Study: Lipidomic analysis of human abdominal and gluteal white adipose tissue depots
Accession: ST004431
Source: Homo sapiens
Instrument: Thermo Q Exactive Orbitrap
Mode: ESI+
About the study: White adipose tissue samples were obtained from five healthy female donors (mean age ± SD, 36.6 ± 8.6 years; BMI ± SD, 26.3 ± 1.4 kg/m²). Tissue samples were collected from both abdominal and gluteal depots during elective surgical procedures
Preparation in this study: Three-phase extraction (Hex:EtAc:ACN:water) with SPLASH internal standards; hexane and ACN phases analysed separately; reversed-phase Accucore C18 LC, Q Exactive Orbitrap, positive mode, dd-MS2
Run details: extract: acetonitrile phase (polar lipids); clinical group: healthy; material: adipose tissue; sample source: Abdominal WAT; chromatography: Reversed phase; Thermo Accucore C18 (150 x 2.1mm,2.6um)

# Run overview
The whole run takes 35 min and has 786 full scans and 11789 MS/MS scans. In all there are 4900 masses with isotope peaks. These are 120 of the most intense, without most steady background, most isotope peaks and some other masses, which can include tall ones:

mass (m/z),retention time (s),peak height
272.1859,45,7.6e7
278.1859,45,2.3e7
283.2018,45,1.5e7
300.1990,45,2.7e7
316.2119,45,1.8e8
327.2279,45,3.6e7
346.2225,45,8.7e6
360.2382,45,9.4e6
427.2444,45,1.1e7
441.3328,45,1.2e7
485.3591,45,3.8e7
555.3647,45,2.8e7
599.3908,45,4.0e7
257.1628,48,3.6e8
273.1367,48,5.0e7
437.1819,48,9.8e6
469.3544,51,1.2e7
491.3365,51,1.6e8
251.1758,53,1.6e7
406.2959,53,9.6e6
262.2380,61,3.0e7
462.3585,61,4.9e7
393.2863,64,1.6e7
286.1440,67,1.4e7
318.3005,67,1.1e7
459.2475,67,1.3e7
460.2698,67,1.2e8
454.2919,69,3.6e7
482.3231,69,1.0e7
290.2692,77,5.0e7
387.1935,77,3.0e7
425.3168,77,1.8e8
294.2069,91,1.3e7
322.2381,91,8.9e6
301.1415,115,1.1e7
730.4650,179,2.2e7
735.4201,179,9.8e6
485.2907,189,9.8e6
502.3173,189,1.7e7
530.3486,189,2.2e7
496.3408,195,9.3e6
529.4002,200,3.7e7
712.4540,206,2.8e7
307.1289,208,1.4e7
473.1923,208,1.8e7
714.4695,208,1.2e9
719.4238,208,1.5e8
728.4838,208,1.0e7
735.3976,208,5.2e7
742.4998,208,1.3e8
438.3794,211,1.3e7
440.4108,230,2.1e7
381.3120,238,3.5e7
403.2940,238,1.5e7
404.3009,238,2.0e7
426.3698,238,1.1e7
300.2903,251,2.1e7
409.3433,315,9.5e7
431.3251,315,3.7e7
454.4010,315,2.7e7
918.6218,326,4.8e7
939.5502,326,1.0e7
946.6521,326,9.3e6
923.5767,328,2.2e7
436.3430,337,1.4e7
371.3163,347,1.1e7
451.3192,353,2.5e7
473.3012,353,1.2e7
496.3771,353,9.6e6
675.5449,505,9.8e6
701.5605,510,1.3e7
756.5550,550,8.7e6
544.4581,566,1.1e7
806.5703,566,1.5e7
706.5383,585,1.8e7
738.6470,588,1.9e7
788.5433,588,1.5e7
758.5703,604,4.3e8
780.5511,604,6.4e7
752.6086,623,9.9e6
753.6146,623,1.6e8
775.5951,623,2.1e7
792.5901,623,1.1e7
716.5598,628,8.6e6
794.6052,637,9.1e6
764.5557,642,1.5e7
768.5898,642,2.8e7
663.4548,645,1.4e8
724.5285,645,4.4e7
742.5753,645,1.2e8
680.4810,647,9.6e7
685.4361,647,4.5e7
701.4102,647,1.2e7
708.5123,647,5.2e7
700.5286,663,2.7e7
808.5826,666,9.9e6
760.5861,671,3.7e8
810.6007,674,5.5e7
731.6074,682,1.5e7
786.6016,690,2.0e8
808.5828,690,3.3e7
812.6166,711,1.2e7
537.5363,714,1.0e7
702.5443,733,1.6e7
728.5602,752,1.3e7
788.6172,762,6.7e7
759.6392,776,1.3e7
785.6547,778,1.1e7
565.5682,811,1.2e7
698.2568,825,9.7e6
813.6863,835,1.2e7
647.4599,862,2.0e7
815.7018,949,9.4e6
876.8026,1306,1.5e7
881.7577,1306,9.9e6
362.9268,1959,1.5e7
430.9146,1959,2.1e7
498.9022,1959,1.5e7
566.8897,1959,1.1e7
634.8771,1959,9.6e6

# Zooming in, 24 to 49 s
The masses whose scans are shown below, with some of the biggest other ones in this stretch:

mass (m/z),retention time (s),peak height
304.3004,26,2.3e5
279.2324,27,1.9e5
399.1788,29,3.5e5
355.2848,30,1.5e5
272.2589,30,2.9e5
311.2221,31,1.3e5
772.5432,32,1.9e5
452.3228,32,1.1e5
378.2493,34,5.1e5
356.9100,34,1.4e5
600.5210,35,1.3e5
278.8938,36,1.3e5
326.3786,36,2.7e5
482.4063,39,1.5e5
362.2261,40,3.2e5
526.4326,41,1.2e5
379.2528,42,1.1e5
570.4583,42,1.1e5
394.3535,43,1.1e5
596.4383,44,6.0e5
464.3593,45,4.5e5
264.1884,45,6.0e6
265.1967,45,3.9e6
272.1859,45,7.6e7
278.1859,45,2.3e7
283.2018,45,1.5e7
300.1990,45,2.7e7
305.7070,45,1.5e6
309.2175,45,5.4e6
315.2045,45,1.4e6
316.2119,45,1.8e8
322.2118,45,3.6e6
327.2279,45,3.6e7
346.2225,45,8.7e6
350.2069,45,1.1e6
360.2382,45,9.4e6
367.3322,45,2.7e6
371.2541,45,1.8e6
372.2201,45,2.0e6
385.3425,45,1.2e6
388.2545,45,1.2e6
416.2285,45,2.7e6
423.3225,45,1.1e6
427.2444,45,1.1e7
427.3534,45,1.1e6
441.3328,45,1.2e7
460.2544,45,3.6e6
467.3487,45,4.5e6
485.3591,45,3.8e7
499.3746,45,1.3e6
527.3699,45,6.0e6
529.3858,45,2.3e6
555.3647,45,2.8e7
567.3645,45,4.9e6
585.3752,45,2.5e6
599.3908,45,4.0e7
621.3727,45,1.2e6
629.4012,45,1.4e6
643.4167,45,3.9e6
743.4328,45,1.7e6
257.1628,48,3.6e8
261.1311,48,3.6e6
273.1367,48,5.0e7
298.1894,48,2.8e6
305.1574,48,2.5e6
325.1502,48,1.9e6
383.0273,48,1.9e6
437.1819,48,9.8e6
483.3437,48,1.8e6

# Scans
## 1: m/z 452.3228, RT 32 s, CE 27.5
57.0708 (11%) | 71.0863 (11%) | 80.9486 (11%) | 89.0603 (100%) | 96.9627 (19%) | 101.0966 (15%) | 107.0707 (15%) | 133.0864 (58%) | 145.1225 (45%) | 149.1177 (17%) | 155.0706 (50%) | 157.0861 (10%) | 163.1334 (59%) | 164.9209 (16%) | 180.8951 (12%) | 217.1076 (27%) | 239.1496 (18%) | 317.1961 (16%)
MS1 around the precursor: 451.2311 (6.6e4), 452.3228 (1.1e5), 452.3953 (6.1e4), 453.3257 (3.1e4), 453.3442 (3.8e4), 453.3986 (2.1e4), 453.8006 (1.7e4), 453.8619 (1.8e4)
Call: Likely Bis[2-(2-butoxyethoxy)ethyl] hexandioate, CCCCOCCOCCOC(=O)CCCCC(=O)OCCOCCOCCCC (C22H42O8, [M+NH4]+). Confidence 0.71.
Peaks:
57.0708 = C4H9+ (*CCCC)
71.0863 = C5H11+
89.0603 = C4H9O2+
101.0966 = C6H13O+ (*CCOCCCC)
107.0707 = C4H11O3+
133.0864 = C6H13O3+
145.1225 = C8H17O2+ (*CCOCCOCCCC)
149.1177 = C7H17O3+
155.0706 = C8H11O3+
157.0861 = C8H13O3+
163.1334 = C8H19O3+ (*OCCOCCOCCCC)
217.1076 = C10H17O5+
239.1496 = C10H23O6+
Ranked candidates for C22H42O8 [M+NH4]+:
0.71 Bis[2-(2-butoxyethoxy)ethyl] hexandioate, CCCCOCCOCCOC(=O)CCCCC(=O)OCCOCCOCCCC
0.29 other

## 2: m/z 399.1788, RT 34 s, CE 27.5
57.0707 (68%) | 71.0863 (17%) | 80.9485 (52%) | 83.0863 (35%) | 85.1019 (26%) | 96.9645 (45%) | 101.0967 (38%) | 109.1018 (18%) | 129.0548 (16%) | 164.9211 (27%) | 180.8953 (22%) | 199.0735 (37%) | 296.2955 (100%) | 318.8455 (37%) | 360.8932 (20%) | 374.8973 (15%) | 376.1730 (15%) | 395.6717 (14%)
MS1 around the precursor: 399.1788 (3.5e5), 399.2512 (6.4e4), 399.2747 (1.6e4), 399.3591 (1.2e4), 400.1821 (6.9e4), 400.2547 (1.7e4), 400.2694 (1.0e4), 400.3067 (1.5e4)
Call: The ion is C18H32KO7+. This ion alone may not settle the call. Much of the strong signal is not assigned to this ion.

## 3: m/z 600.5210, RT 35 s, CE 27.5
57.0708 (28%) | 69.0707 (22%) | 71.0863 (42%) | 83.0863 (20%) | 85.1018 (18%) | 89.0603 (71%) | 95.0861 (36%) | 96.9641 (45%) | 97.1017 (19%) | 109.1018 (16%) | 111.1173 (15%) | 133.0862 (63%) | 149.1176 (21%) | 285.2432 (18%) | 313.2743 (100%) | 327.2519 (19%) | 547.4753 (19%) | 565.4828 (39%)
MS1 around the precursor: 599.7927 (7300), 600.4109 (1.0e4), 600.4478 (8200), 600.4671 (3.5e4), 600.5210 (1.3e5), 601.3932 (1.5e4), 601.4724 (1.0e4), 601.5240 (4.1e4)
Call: Ion formula probably C35H70NO6+.
Peaks:
57.0708 = C4H9+
69.0707 = C5H9+
71.0863 = C5H11+
83.0863 = C6H11+
85.1018 = C6H13+
95.0861 = C7H11+
97.1017 = C7H13+
109.1018 = C8H13+
111.1173 = C8H15+
149.1176 = C7H17O3+
285.2432 = C17H33O3+
313.2743 = C19H37O3+
547.4753 = C35H63O4+ loss of 2 H2O + NH3

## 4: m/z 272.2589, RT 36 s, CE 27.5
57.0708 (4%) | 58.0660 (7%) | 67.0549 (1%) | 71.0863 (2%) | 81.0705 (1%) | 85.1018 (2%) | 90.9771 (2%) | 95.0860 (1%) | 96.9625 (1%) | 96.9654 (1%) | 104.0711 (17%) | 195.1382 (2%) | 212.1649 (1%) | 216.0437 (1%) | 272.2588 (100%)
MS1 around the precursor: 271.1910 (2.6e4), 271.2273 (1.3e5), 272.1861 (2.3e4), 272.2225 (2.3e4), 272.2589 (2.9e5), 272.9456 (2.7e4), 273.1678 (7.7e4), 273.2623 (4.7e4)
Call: Likely 2-(Dodecyldimethylammonio)acetate, CCCCCCCCCCCC[N+](C)(C)CC(=O)[O-] or a close isomer (C16H33NO2, [M+H]+). Confidence 0.71.
Peaks:
57.0708 = C4H9+
58.0660 = C3H8N+
67.0549 = C5H7+
71.0863 = C5H11+
81.0705 = C6H9+
85.1018 = C6H13+
95.0860 = C7H11+
104.0711 = C4H10NO2+
272.2588 = C16H34NO2+ precursor

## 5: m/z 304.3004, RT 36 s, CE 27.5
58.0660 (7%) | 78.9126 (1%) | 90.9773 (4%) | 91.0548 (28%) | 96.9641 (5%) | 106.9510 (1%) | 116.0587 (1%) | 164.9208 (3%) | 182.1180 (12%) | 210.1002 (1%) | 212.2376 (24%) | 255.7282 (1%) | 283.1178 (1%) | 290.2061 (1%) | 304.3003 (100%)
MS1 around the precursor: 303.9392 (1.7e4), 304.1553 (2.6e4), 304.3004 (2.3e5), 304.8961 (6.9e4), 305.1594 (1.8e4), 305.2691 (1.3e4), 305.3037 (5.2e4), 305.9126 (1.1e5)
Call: Tentatively Benzododecinium, CCCCCCCCCCCC[N+](C)(C)Cc1ccccc1 or a related isomer (C21H38N, [M]+). This spectrum alone may not be enough to confirm it. Confidence 0.60.
Peaks:
58.0660 = C3H8N+
91.0548 = C7H7+
212.2376 = C14H30N+ loss of C7H8
304.3003 = C21H38N+ precursor

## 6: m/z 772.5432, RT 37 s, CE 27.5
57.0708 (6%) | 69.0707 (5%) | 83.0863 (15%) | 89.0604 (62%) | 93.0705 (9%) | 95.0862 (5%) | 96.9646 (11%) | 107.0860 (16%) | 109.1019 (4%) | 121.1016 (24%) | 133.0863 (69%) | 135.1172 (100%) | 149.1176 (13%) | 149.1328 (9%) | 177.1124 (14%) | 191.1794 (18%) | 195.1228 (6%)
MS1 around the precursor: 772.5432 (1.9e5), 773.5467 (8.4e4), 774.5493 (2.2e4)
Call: Ion formula probably C38H78NO14+. This spectrum alone may not be enough to confirm it. Confidence 0.80.
Peaks:
57.0708 = C4H9+
69.0707 = C5H9+
83.0863 = C6H11+
89.0604 = C4H9O2+
93.0705 = C7H9+
95.0862 = C7H11+
107.0860 = C8H11+
109.1019 = C8H13+
121.1016 = C9H13+
133.0863 = C6H13O3+
135.1172 = C10H15+
149.1176 = C7H17O3+
149.1328 = C11H17+
177.1124 = C8H17O4+
191.1794 = C14H23+
195.1228 = C8H19O5+

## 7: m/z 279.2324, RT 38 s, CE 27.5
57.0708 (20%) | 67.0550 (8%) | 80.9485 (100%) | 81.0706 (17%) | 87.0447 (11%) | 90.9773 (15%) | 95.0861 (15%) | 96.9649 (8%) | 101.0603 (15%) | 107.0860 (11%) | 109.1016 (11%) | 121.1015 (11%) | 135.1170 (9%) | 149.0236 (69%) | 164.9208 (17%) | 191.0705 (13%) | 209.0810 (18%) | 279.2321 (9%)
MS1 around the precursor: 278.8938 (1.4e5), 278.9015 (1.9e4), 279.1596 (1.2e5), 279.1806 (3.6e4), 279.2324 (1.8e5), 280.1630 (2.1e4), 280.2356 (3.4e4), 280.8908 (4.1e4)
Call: Ion formula probably C18H31O2+. A better scan would help confirm this. Much of the strong signal is not assigned to this ion. The spectrum may be mixed.

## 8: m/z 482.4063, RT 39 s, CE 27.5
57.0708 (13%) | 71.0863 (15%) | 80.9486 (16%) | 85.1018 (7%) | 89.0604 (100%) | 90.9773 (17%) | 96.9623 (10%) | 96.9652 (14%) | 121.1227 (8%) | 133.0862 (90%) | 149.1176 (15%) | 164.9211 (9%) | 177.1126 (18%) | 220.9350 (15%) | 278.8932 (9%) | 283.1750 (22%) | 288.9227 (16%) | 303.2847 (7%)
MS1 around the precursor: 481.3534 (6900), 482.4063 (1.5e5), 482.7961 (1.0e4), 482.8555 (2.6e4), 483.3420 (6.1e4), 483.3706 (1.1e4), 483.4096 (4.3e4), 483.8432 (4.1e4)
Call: Ion C25H56NO7+, likely [M+NH4]+ of C25H52O7; structure open. Confidence 0.85.
Peaks:
57.0708 = C4H9+
71.0863 = C5H11+
85.1018 = C6H13+
149.1176 = C7H17O3+
Ranked candidates for C25H52O7 [M+NH4]+:
0.14 CCCCCCCCCCCCCOCCOCCOCCOCCOCCOCCO
0.08 CCCCCCCCCCCC(C)OCCOCCOCCOCCOCCOCCO (in silico)
0.78 other

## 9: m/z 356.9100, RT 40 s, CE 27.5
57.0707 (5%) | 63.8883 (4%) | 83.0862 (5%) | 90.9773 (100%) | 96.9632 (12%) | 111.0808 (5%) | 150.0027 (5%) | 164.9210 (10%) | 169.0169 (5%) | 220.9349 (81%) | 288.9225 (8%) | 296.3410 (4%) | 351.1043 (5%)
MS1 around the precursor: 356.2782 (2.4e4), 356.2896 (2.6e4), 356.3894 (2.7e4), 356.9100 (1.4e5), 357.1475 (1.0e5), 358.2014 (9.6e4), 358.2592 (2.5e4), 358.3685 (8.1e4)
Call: Reads as inorganic or metal-containing ion. A better scan would help confirm this. Confidence 0.78. The spectrum may be mixed.

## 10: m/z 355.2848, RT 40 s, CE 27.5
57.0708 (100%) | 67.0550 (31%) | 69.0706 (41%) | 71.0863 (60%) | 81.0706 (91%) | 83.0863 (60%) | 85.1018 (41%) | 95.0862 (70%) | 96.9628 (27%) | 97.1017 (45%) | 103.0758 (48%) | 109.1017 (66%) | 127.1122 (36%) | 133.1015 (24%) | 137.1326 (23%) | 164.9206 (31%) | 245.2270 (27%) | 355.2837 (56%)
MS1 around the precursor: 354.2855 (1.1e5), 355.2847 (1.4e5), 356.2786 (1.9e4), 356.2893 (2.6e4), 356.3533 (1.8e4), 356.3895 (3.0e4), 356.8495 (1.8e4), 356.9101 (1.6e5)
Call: Fragments with one fitting formula: 137.1326 C10H17+, 133.1015 C10H13+, 127.1122 C8H15O+, 109.1017 C8H13+, 103.0758 C5H11O2+, 97.1017 C7H13+, 95.0862 C7H11+, 85.1018 C6H13+, 83.0863 C6H11+, 81.0706 C6H9+, 71.0863 C5H11+, 69.0706 C5H9+, 67.0550 C5H7+.

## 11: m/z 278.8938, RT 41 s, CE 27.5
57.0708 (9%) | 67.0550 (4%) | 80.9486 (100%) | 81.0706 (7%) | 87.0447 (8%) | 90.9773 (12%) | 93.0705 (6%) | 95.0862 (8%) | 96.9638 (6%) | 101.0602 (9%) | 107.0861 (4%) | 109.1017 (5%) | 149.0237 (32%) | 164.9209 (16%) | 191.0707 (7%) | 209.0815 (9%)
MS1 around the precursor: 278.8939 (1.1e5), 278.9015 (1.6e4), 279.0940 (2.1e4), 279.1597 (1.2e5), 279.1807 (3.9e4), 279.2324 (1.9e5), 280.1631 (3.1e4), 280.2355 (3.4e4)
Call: Not annotated. The spectrum may be mixed.

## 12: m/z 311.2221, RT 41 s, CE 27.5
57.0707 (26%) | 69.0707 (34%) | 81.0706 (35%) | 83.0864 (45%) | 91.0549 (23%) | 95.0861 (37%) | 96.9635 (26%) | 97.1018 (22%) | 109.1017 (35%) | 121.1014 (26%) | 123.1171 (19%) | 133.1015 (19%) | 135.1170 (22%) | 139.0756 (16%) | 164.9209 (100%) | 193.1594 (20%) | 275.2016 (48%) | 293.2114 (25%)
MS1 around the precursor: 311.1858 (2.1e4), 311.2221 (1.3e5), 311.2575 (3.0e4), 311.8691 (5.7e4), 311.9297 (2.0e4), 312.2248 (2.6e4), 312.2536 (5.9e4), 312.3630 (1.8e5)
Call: The ion is C18H31O4+. Confidence 1.00.
Peaks:
57.0707 = C4H9+
69.0707 = C5H9+
81.0706 = C6H9+
83.0864 = C6H11+
91.0549 = C7H7+
95.0861 = C7H11+
97.1018 = C7H13+
109.1017 = C8H13+
121.1014 = C9H13+
123.1171 = C9H15+
133.1015 = C10H13+
135.1170 = C10H15+
139.0756 = C8H11O2+
193.1594 = C13H21O+
275.2016 = C18H27O2+ loss of 2 H2O

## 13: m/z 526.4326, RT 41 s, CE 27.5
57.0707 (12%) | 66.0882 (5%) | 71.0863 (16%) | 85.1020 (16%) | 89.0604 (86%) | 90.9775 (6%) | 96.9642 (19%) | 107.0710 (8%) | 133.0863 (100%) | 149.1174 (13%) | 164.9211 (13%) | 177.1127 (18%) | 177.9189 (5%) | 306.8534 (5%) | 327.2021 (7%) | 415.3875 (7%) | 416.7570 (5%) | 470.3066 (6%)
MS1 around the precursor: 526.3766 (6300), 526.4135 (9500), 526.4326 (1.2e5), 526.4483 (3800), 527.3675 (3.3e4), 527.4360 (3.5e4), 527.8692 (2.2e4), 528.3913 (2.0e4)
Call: Ion C27H60NO8+, likely [M+NH4]+ of C27H56O8; structure open. Confidence 0.86.
Peaks:
57.0707 = C4H9+
71.0863 = C5H11+
85.1020 = C6H13+
107.0710 = C4H11O3+
149.1174 = C7H17O3+
327.2021 = C14H31O8+
Ranked candidates for C27H56O8 [M+NH4]+:
0.13 CCCCCCCCCCCCCOCCOCCOCCOCCOCCOCCOCCO
0.07 CC(C)CCCCCCCCCCOCCOCCOCCOCCOCCOCCOCCO
0.04 CCCCCCCCCCCC(C)OCCOCCOCCOCCOCCOCCOCCO (in silico)
0.76 other

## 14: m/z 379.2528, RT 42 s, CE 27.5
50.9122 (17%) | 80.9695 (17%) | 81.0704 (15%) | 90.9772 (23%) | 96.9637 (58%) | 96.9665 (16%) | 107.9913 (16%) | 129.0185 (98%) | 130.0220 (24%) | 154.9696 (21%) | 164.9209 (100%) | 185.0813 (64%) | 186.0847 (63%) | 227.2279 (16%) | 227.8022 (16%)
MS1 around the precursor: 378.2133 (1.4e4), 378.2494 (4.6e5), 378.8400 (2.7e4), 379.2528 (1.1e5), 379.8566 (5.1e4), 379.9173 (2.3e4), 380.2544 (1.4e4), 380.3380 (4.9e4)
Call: The ion is C18H36NO7+. What was isolated is the M+1 isotope of that ion.

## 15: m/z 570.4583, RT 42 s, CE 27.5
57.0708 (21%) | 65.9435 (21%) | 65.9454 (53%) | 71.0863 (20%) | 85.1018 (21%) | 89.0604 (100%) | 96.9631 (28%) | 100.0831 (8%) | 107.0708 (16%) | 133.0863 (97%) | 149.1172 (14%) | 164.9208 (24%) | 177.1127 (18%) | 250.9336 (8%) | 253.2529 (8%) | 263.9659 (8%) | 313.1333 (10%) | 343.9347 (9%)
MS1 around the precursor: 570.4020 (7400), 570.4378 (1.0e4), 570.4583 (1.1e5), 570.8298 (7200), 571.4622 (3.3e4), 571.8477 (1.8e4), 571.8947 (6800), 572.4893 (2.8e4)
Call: Ion C29H64NO9+, likely [M+NH4]+ of C29H60O9; structure open. Confidence 0.75. Likely class: Organooxygen compounds.
Peaks:
57.0708 = C4H9+
71.0863 = C5H11+
85.1018 = C6H13+
89.0604 = C4H9O2+
107.0708 = C4H11O3+
133.0863 = C6H13O3+
149.1172 = C7H17O3+
177.1127 = C8H17O4+
253.2529 = C17H33O+
Ranked candidates for C29H60O9 [M+NH4]+:
0.17 CCCCCCCCCCCCCOCCOCCOCCOCCOCCOCCOCCOCCO
0.83 other

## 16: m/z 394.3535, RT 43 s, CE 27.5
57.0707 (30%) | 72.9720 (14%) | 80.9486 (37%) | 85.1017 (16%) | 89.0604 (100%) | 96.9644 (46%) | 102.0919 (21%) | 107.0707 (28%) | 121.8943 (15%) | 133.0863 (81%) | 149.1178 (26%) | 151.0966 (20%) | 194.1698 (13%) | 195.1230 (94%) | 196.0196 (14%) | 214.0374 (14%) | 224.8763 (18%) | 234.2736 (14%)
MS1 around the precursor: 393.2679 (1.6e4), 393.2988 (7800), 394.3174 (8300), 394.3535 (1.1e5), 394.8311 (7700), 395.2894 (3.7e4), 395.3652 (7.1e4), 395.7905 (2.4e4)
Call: The ion is C21H48NO5+. A better scan would help confirm this. Confidence 0.98.
Peaks:
57.0707 = C4H9+
85.1017 = C6H13+
107.0707 = C4H11O3+
149.1178 = C7H17O3+
151.0966 = C6H15O4+
195.1230 = C8H19O5+

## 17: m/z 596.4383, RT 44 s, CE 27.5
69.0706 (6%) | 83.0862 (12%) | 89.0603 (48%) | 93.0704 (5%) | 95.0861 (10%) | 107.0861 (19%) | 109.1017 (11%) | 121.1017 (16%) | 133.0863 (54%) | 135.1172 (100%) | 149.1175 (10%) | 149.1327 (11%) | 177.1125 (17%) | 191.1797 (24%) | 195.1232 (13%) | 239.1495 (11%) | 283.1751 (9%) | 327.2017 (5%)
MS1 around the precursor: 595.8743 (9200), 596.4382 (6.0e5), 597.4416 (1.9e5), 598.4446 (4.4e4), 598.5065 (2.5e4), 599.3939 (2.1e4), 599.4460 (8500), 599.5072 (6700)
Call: Ion formula probably C30H62NO10+. Confidence 0.52.
Peaks:
69.0706 = C5H9+
83.0862 = C6H11+
89.0603 = C4H9O2+
93.0704 = C7H9+
95.0861 = C7H11+
107.0861 = C8H11+
109.1017 = C8H13+
121.1017 = C9H13+
133.0863 = C6H13O3+
135.1172 = C10H15+
149.1175 = C7H17O3+
149.1327 = C11H17+
177.1125 = C8H17O4+
191.1797 = C14H23+
195.1232 = C8H19O5+
239.1495 = C10H23O6+

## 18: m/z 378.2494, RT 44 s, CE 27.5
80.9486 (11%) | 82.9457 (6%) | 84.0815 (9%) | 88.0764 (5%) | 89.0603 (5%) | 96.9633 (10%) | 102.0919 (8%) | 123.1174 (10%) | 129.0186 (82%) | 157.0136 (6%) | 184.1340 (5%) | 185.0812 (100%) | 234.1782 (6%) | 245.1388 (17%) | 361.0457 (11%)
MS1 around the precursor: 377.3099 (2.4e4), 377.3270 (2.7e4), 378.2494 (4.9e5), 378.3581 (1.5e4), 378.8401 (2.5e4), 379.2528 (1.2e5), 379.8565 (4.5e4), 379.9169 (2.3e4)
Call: [M+NH4]+ of C18H32O7; best candidate, uncertain: Tributyl citrate, CCCCOC(=O)CC(O)(CC(=O)OCCCC)C(=O)OCCCC. Confidence 0.69. Likely class: Carboxylic acids and derivatives.
Peaks:
89.0603 = C4H9O2+
123.1174 = C9H15+
129.0186 = C5H5O4+
157.0136 = C6H5O5+
184.1340 = C10H18NO2+
185.0812 = C9H13O4+
245.1388 = C12H21O5+
Ranked candidates for C18H32O7 [M+NH4]+:
0.69 Tributyl citrate, CCCCOC(=O)CC(O)(CC(=O)OCCCC)C(=O)OCCCC
0.08 dibutyl 2-(1-butylperoxyethenyl)-2-hydroxybutanedioate, C=C(OOCCCC)C(O)(CC(=O)OCCCC)C(=O)OCCCC
0.05 tris(2-methylpropyl) 2-hydroxypropane-1,2,3-tricarboxylate, CC(C)COC(=O)CC(O)(CC(=O)OCC(C)C)C(=O)OCC(C)C
0.03 CCCCOC(=O)CC(O)(CC(=O)OCC(C)C)C(=O)OCC(C)C
0.15 other

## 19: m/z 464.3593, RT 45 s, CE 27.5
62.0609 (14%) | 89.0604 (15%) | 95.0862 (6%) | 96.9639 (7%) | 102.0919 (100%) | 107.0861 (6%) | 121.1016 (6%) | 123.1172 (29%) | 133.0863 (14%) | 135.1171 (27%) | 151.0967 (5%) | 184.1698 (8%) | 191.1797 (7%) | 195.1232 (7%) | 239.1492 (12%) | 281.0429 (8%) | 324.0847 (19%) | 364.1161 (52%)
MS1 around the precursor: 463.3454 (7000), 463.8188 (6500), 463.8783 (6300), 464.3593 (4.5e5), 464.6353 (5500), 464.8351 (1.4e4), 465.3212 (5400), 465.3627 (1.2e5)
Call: Ion formula probably C24H50NO7+. This spectrum alone may not be enough to confirm it. Confidence 0.81.
Peaks:
95.0862 = C7H11+
107.0861 = C8H11+
121.1016 = C9H13+
123.1172 = C9H15+
135.1171 = C10H15+
151.0967 = C6H15O4+
184.1698 = C11H22NO+
191.1797 = C14H23+
195.1232 = C8H19O5+
239.1492 = C10H23O6+

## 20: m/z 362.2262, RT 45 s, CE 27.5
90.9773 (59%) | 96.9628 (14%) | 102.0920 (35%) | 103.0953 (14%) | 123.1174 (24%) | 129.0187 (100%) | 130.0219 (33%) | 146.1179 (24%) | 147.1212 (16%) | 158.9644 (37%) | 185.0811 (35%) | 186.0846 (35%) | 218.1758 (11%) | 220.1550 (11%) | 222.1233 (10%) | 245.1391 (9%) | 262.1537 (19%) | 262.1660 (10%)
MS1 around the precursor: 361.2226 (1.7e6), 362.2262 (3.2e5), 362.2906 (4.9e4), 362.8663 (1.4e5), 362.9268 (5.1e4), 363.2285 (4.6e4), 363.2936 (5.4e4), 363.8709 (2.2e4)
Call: The ion is C18H33O7+. What was isolated is the M+1 isotope of that ion.

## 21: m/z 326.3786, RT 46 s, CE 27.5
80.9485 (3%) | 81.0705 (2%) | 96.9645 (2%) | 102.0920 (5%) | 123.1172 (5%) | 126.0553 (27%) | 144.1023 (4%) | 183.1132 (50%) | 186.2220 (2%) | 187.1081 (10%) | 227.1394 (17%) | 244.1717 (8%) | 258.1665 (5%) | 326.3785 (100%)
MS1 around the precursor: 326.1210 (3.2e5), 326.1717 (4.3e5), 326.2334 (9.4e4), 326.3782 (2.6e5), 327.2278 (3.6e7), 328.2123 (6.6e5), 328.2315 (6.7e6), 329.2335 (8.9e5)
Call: Ion formula probably C22H48N+. This spectrum alone may not be enough to confirm it. The spectrum may be mixed.

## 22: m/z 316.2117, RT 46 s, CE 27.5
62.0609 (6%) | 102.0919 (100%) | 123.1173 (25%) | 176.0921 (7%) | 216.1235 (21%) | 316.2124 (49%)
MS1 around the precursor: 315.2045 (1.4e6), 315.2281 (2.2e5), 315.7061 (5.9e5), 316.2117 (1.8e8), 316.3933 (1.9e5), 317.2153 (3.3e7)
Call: Ion C16H30NO5+, likely [M+H]+ of C16H29NO5; structure open. Confidence 0.88. Likely class: Fatty Acyls.
Peaks:
62.0609 = C2H8NO+
102.0919 = C5H12NO+
123.1173 = C9H15+
176.0921 = C7H14NO4+
216.1235 = C10H18NO4+
316.2124 = C16H30NO5+ precursor
Ranked candidates for C16H29NO5 [M+H]+:
0.11 COC(=O)CCC(=O)OCCN1C(C)(C)CC(O)CC1(C)C
0.03 CC1(C)CC(OC(=O)CCCC(=O)O)CC(C)(C)N1CCO (in silico)
0.03 COC(=O)CCC(=O)OC1CC(C)(C)N(CCO)C(C)(C)C1 (in silico)
0.83 other

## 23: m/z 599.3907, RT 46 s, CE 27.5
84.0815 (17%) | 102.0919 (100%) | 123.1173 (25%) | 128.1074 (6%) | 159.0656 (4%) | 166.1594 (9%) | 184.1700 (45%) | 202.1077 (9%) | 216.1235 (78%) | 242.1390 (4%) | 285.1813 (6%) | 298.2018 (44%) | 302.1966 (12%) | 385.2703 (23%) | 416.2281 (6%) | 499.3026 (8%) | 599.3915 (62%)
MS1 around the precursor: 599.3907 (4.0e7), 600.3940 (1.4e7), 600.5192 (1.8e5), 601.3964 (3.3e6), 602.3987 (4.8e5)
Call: Tentative formulas, best first: C31H55N2O9+ 0.66. Assuming C31H55N2O9+: assigned ions: 499.3026 C25H43N2O8+, 385.2703 C20H37N2O5+, 302.1966 C15H28NO5+, 298.2018 C16H28NO4+, 285.1813 C14H25N2O4+, 242.1390 C12H20NO4+, 216.1235 C10H18NO4+, 202.1077 C9H16NO4+, 184.1700 C11H22NO+, 166.1594 C11H20N+, 159.0656 C7H11O4+, 128.1074 C7H14NO+, 123.1173 C9H15+, 102.0919 C5H12NO+, 84.0815 C5H10N+.

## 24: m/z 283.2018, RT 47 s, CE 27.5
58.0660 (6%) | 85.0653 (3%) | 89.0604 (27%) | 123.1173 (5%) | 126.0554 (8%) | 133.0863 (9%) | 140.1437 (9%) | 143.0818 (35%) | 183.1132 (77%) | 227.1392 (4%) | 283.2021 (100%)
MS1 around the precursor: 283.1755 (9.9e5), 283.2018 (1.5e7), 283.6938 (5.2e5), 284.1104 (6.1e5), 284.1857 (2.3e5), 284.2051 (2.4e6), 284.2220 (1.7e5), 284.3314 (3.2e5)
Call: Ion C15H27N2O3+, likely [M+H]+ of C15H26N2O3; structure open. Confidence 0.93.
Peaks:
58.0660 = C3H8N+
85.0653 = C5H9O+
123.1173 = C9H15+
126.0554 = C6H8NO2+
140.1437 = C9H18N+
143.0818 = C6H11N2O2+
183.1132 = C9H15N2O2+
227.1392 = C11H19N2O3+ loss of C4H8
283.2021 = C15H27N2O3+ precursor
Ranked candidates for C15H26N2O3 [M+H]+:
0.14 CC1(C)CC(O)CC(C)(C)N1CCN1C(=O)CCC1=O (in silico)
0.86 other

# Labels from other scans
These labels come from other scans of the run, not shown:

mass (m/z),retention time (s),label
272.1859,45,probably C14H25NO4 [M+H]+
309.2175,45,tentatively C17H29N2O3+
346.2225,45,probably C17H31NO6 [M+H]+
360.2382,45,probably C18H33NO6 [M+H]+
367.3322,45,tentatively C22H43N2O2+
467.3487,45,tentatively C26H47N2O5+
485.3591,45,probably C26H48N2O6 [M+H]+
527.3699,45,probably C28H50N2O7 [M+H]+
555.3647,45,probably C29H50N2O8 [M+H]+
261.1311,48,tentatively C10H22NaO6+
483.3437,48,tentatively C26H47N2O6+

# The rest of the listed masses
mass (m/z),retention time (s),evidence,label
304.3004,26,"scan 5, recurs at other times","tentatively Benzododecinium or an isomer, C21H38N [M]+, usually a lab contaminant (perhaps background, or a peak's tail)"
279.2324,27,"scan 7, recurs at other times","tentatively C18H31O2+ (the spectrum may be mixed) (perhaps background, or a peak's tail)"
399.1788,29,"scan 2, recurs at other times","probably C18H32KO7+ (the spectrum may be mixed) (perhaps background, or a peak's tail)"
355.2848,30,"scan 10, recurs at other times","unknown (perhaps background, or a peak's tail)"
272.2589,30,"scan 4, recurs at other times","likely 2-(Dodecyldimethylammonio)acetate or an isomer, C16H33NO2 [M+H]+, usually a lab contaminant (perhaps background, or a peak's tail)"
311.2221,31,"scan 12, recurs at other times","C18H31O4+ (perhaps background, or a peak's tail)"
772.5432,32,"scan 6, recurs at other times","tentatively C38H78NO14+ (perhaps background, or a peak's tail)"
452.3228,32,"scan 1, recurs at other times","likely Bis[2-(2-butoxyethoxy)ethyl] hexandioate, C22H42O8 [M+NH4]+, usually a lab contaminant (perhaps background, or a peak's tail)"
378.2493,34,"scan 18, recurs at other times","tentatively Tributyl citrate, C18H32O7 [M+NH4]+, usually a lab contaminant (perhaps background, or a peak's tail)"
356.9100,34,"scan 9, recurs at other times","probably an inorganic or metal-containing ion (perhaps background, or a peak's tail)"
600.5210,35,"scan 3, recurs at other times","tentatively C35H70NO6+ (perhaps background, or a peak's tail)"
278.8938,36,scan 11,unknown
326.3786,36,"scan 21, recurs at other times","tentatively C22H48N+ (the spectrum may be mixed) (perhaps background, or a peak's tail)"
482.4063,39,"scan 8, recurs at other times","probably C25H52O7 [M+NH4]+ (perhaps background, or a peak's tail)"
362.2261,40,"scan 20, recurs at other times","perhaps an isotope peak of C18H33O7+ (perhaps background, or a peak's tail)"
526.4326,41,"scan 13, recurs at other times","probably C27H56O8 [M+NH4]+ (perhaps background, or a peak's tail)"
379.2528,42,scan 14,perhaps an isotope peak of C18H36NO7+
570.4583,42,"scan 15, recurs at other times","probably C29H60O9 [M+NH4]+ (perhaps background, or a peak's tail)"
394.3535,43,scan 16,probably C21H48NO5+
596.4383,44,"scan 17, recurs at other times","tentatively C30H62NO10+ (perhaps background, or a peak's tail)"
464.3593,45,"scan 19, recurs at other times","tentatively C24H50NO7+ (perhaps background, or a peak's tail)"
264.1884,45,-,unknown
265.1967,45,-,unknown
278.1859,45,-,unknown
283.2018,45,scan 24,probably C15H26N2O3 [M+H]+
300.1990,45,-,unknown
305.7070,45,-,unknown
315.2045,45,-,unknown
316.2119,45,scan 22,probably C16H29NO5 [M+H]+
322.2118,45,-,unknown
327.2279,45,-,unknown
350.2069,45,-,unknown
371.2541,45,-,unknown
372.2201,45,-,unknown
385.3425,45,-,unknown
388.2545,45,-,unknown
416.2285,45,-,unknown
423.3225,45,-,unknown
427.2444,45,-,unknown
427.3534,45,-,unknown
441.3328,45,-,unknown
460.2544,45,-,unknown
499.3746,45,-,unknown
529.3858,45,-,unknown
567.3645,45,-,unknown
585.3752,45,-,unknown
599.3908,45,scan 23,unknown
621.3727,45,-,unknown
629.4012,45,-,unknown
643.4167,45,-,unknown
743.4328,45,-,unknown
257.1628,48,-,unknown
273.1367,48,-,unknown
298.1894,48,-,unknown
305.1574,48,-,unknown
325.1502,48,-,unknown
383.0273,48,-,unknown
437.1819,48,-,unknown